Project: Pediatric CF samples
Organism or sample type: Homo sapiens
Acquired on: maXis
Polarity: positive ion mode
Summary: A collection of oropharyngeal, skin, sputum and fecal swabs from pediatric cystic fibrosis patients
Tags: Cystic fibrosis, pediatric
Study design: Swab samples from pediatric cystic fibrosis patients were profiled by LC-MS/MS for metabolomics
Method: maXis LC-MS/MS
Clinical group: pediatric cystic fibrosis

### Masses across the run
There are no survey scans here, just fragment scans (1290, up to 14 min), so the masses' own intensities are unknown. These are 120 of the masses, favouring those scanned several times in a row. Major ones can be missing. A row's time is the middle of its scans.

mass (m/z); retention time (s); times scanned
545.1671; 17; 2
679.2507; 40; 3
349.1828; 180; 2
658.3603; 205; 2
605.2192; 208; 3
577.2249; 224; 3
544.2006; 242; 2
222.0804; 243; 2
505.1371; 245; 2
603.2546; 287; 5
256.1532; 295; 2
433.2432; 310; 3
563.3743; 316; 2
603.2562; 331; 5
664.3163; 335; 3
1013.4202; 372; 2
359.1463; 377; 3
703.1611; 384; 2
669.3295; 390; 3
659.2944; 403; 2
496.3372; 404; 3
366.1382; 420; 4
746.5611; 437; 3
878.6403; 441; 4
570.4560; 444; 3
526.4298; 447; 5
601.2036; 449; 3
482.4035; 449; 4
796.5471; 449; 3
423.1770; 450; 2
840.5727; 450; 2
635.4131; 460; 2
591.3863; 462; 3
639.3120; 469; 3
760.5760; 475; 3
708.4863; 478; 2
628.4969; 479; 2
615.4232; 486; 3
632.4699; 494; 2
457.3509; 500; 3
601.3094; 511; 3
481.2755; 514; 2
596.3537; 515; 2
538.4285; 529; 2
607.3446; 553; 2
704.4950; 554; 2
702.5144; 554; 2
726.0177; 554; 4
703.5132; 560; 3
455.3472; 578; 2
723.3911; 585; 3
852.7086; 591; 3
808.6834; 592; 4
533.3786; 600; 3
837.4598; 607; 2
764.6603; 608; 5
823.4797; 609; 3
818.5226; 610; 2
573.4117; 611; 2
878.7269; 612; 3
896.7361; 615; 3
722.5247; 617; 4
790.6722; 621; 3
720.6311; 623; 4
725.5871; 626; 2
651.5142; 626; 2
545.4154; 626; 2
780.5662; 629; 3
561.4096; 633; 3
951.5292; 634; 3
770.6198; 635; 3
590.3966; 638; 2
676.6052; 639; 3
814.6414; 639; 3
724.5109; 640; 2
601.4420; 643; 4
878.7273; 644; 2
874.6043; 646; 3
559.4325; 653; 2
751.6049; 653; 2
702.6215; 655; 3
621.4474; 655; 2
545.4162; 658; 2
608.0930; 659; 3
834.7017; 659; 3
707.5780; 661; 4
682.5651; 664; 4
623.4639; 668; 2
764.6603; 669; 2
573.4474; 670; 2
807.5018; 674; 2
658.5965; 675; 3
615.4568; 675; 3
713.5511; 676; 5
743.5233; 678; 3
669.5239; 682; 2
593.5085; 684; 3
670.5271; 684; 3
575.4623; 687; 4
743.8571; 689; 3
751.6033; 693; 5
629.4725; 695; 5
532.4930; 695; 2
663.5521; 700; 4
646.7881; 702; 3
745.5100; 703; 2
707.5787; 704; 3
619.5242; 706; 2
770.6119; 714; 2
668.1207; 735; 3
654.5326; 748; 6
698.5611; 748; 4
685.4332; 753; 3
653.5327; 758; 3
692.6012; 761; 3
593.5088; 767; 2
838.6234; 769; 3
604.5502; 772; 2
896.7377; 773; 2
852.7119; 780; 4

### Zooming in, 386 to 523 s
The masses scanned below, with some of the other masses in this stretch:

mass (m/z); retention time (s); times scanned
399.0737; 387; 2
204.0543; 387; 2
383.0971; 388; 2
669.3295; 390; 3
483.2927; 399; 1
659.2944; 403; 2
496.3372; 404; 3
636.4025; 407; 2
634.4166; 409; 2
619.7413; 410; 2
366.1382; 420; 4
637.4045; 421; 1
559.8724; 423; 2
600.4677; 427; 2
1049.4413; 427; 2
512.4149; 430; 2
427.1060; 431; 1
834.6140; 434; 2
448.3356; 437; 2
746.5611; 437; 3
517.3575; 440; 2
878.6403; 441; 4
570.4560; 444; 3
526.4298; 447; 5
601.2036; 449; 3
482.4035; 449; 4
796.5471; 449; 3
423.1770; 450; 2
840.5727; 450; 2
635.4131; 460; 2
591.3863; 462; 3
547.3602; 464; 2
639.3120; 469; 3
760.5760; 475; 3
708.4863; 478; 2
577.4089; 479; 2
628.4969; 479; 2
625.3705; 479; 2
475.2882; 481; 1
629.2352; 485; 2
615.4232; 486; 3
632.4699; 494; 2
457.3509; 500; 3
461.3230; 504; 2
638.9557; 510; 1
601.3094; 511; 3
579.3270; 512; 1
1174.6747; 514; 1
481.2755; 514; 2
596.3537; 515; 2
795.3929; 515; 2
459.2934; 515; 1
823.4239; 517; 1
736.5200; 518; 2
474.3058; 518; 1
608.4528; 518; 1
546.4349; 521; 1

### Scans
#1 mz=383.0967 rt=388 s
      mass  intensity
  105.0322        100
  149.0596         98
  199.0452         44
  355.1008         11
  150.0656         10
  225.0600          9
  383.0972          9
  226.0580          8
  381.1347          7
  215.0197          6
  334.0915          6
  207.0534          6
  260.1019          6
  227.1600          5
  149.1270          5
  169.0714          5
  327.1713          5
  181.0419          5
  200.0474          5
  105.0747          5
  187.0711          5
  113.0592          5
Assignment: Neutral losses: CO to 355.1008. Ranked ion formulas (unconfirmed): C18H15N4O6+, score 0.09.

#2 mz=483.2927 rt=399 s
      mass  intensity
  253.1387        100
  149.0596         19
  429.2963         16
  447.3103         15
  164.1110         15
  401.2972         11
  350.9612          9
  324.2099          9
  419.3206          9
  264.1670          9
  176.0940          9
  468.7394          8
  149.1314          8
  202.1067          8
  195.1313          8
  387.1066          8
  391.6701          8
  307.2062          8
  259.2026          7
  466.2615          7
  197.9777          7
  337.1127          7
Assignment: By mass alone: 149.1314 C11H17+.

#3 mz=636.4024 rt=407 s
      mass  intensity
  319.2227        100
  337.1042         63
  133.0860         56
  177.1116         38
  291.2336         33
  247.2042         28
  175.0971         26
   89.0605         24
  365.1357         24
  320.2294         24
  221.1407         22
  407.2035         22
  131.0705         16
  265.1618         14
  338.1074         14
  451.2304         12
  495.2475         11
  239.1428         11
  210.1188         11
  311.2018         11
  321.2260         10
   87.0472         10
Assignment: By mass alone: 133.0860 C6H13O3+, 131.0705 C6H11O3+.

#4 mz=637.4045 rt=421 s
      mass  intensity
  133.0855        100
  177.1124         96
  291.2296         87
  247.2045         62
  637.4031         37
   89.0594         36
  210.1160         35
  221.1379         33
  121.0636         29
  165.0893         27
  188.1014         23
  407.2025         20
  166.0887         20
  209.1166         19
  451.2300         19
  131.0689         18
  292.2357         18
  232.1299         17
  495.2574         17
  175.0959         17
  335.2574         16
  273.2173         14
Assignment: By mass alone: 133.0855 C6H13O3+, 89.0594 C4H9O2+.

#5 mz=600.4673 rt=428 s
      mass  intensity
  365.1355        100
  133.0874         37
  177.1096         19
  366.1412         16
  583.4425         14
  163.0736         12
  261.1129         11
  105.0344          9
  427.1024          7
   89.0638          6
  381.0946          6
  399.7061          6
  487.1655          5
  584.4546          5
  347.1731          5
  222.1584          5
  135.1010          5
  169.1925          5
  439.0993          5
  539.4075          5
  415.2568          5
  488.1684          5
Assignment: Ion formula C30H66NO10+; adduct and structure open. Much of the strong signal is not assigned to this ion.

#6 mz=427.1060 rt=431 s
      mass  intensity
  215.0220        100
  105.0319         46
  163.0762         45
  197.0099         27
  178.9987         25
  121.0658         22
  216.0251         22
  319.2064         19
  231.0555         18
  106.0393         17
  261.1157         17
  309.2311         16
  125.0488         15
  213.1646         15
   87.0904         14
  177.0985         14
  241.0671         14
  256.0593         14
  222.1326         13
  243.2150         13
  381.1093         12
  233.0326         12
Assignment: By mass alone: 106.0393 C5H4N3+. Ranked ion formulas (unconfirmed): C20H19N4O5S+, score 0.10.

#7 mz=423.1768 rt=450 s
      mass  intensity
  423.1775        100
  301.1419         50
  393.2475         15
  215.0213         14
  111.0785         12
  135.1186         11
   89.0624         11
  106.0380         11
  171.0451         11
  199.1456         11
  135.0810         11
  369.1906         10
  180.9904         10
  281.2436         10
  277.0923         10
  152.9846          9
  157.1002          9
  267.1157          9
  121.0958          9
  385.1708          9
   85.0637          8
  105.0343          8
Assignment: Best ion formula, uncertain: C23H28NaO6+.

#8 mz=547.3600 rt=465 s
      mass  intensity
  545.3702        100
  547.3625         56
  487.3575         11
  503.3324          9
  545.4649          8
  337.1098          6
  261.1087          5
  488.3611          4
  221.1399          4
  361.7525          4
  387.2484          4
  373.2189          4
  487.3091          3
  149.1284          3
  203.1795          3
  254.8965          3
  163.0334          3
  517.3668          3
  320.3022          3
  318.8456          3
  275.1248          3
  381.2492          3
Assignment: Best ion formula, uncertain: C27H56KO8+. Another ion of the same compound would help confirm this.

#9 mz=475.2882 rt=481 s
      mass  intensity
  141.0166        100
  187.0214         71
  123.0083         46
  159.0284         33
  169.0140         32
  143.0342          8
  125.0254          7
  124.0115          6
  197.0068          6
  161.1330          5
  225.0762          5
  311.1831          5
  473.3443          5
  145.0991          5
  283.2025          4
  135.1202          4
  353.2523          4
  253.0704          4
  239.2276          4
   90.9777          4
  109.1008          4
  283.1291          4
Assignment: Ion C24H43O9+, likely [M+H]+ of C24H42O9; structure open. Much of the strong signal is not assigned to this ion.

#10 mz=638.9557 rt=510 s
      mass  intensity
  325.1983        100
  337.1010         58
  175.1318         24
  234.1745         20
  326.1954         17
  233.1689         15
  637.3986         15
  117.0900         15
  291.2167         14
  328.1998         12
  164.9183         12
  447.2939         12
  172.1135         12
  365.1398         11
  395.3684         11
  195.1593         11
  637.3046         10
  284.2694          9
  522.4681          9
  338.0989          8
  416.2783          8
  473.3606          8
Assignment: No confident match or formula.

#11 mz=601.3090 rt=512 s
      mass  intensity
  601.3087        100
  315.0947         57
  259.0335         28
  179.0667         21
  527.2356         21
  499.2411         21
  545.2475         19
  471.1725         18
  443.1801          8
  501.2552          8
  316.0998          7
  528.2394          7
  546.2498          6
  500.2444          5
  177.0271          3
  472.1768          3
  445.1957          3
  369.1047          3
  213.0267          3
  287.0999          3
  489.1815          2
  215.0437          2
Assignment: Ion C28H51NaO10P+, likely [M+Na]+ of C28H51O10P; structure open.
Annotated peaks: 601.3087 C28H51NaO10P+ precursor | 545.2475 C24H43NaO10P+ (C4H8 lost) | 527.2356 C24H41NaO9P+ (C4H10O lost) | 501.2552 C23H43NaO8P+ | 499.2411 C23H41NaO8P+ | 471.1725 C20H33NaO9P+ | 443.1801 C19H33NaO8P+ | 369.1047 C15H23NaO7P+ | 315.0947 C12H21NaO6P+ | 287.0999 C11H21NaO5P+ | 259.0335 C8H13NaO6P+ | 179.0667 C8H12NaO3+

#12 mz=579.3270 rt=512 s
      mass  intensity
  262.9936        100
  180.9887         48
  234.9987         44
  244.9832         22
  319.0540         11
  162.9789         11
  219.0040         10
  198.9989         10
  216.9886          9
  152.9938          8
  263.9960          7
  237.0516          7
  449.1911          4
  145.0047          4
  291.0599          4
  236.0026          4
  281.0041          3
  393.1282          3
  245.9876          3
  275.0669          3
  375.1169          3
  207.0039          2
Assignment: Appears at about the same time as scan 11, and the two masses fit one molecule, C28H51O10P, as [M+Na]+ there and [M+H]+ here. The ion is then C28H52O10P+.
Annotated peaks: 449.1911 C20H34O9P+ | 262.9936 C8H8O8P+ | 244.9832 C8H6O7P+ | 237.0516 C8H14O6P+ | 234.9987 C7H8O7P+ | 219.0040 C7H8O6P+ | 216.9886 C7H6O6P+ | 198.9989 C4H8O7P+ | 180.9887 C4H6O6P+ | 162.9789 C4H4O5P+ | 152.9938 C3H6O5P+

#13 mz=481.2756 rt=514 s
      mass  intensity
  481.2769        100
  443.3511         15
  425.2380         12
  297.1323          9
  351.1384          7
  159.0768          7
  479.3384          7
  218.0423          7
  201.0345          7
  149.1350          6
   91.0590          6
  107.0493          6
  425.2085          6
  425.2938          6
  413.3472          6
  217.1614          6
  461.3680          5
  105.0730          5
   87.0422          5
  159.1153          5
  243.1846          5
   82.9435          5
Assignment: Best ion formula, uncertain: C24H42NaO8+. Another ion of the same compound would help confirm this.

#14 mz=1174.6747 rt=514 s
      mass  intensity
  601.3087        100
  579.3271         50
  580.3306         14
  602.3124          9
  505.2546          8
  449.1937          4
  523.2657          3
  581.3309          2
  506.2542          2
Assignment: Appears at about the same time as scan 11, and the two masses fit one molecule, C28H51O10P, as [M+Na]+ there and [2M+NH4]+ here. So this ion is probably C56H106NO20P2+.

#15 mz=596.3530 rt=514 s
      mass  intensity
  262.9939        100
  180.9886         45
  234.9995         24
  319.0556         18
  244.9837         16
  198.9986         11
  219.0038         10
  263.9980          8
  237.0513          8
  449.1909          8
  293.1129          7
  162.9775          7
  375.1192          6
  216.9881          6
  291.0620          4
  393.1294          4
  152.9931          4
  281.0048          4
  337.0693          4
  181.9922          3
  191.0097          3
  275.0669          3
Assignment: Appears at about the same time as scan 11, and the two masses fit one molecule, C28H51O10P, as [M+Na]+ there and [M+NH4]+ here. So this ion is probably C28H55NO10P+.
Annotated peaks: 319.0556 C12H16O8P+ | 293.1129 C12H22O6P+ | 291.0620 C11H16O7P+ | 262.9939 C8H8O8P+ | 244.9837 C8H6O7P+ | 237.0513 C8H14O6P+ | 234.9995 C7H8O7P+ | 219.0038 C7H8O6P+ | 216.9881 C7H6O6P+ | 198.9986 C4H8O7P+ | 180.9886 C4H6O6P+

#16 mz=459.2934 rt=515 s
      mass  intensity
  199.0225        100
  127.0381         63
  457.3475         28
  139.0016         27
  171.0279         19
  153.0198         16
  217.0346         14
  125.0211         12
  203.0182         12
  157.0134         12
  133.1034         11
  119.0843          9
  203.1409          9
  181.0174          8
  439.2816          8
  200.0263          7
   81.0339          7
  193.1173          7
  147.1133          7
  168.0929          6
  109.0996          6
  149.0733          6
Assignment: Best ion formula, uncertain: C24H43O8+.
Annotated peaks: 217.0346 C8H9O7+ | 203.0182 C7H7O7+ | 199.0225 C8H7O6+ | 171.0279 C7H7O5+ | 157.0134 C6H5O5+ | 127.0381 C6H7O3+ | 119.0843 C9H11+ | 81.0339 C5H5O+

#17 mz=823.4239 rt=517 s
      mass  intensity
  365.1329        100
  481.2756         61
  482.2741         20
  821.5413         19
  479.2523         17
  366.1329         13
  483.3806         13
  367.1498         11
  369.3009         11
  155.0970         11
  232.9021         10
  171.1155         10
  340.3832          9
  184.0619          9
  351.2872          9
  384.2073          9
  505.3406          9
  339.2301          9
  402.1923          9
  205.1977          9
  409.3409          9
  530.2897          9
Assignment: By mass alone: 171.1155 C13H15+.

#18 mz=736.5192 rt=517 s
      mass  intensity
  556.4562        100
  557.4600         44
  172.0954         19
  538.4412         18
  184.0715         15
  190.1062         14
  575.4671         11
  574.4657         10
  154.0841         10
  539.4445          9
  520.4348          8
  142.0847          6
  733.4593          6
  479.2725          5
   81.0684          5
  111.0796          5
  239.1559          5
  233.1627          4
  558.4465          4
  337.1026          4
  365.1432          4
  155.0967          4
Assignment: Ion C38H74NO12+, likely [M+H]+ of C38H73NO12; structure open.
Annotated peaks: 575.4671 C36H63O5+ | 574.4657 C32H64NO7+ | 556.4562 C32H62NO6+ | 539.4445 C36H59O3+ | 190.1062 C8H16NO4+ | 172.0954 C8H14NO3+ | 111.0796 C7H11O+
Ranked candidates for C38H73NO12 [M+H]+: CCCCCCCCCCCCCCCCCCCCCCC(O)C(=O)NC(COC1OC(CO)C(O)C(O)C1O)C(O)C(O)CCCC(=O)O (in silico): 13% | not listed: 87%

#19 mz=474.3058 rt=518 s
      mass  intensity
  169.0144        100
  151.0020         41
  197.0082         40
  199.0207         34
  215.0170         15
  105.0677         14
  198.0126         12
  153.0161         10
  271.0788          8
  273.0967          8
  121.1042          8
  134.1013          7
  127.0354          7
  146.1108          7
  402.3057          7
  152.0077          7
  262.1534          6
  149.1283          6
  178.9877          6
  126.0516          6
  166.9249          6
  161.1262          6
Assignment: Best ion formula, uncertain: C24H44NO8+.
Annotated peaks: 273.0967 C12H17O7+ | 215.0170 C8H7O7+ | 197.0082 C8H5O6+

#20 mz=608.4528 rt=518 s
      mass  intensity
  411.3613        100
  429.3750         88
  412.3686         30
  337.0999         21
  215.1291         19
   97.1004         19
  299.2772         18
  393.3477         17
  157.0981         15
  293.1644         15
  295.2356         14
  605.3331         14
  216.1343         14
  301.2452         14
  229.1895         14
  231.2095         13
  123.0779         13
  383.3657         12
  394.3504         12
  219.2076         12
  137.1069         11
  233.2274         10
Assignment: Best ion formula, uncertain: C35H62NO7+. A better scan would help confirm this.

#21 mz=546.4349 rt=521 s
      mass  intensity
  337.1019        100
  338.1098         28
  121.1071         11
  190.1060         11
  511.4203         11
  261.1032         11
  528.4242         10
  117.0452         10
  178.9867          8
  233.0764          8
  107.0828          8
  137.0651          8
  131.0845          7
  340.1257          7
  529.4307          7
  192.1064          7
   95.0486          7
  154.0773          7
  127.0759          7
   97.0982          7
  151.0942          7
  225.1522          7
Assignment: Best ion formula, uncertain: C30H60NO7+. Much of the strong signal is not assigned to this ion.

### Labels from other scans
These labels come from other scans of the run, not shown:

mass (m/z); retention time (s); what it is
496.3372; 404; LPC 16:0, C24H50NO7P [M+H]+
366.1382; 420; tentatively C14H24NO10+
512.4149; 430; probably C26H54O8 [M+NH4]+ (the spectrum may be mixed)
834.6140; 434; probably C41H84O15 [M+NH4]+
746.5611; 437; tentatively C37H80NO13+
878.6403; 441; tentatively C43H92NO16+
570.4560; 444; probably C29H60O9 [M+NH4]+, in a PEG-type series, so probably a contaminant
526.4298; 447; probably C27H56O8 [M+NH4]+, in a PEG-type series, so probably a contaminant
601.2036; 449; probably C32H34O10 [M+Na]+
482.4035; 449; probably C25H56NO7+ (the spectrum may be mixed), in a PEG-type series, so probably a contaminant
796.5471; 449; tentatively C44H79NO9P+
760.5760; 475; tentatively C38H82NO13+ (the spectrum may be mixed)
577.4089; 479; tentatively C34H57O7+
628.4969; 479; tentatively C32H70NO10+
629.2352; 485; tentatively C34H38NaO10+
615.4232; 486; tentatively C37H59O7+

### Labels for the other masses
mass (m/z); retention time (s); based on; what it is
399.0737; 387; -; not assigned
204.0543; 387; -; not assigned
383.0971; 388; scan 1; not assigned
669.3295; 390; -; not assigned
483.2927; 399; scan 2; not assigned
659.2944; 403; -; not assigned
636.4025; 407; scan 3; not assigned
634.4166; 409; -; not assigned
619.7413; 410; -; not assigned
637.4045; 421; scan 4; not assigned
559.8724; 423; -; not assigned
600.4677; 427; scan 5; probably C30H66NO10+ (the spectrum may be mixed)
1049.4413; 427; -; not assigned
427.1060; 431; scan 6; not assigned
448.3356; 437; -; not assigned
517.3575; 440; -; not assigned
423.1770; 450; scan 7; tentatively C23H28NaO6+
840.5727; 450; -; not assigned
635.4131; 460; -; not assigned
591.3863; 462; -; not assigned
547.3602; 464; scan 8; tentatively C27H56KO8+
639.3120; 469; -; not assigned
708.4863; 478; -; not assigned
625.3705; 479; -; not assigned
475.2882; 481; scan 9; probably C24H42O9 [M+H]+ (the spectrum may be mixed)
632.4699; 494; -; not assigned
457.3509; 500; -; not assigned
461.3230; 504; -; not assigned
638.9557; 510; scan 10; not assigned
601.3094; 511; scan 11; probably C28H51O10P [M+Na]+
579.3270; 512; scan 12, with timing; probably [M+H]+ of the molecule that gives 601.3094 (C28H51O10P)
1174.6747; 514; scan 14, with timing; probably [2M+NH4]+ of the molecule that gives 601.3094 (C28H51O10P)
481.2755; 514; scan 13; tentatively C24H42NaO8+
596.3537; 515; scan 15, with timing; probably [M+NH4]+ of the molecule that gives 601.3094 (C28H51O10P)
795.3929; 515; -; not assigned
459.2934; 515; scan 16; tentatively C24H43O8+
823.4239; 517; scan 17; not assigned
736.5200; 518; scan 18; probably C38H73NO12 [M+H]+
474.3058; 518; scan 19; tentatively C24H44NO8+
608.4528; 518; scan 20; tentatively C35H62NO7+
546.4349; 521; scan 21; tentatively C30H60NO7+ (the spectrum may be mixed)

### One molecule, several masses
- At 511 s, 4 masses probably come from one molecule, C28H51O10P: 601.3094 [M+Na]+, 579.3270 [M+H]+, 596.3537 [M+NH4]+ and 1174.6747 [2M+NH4]+.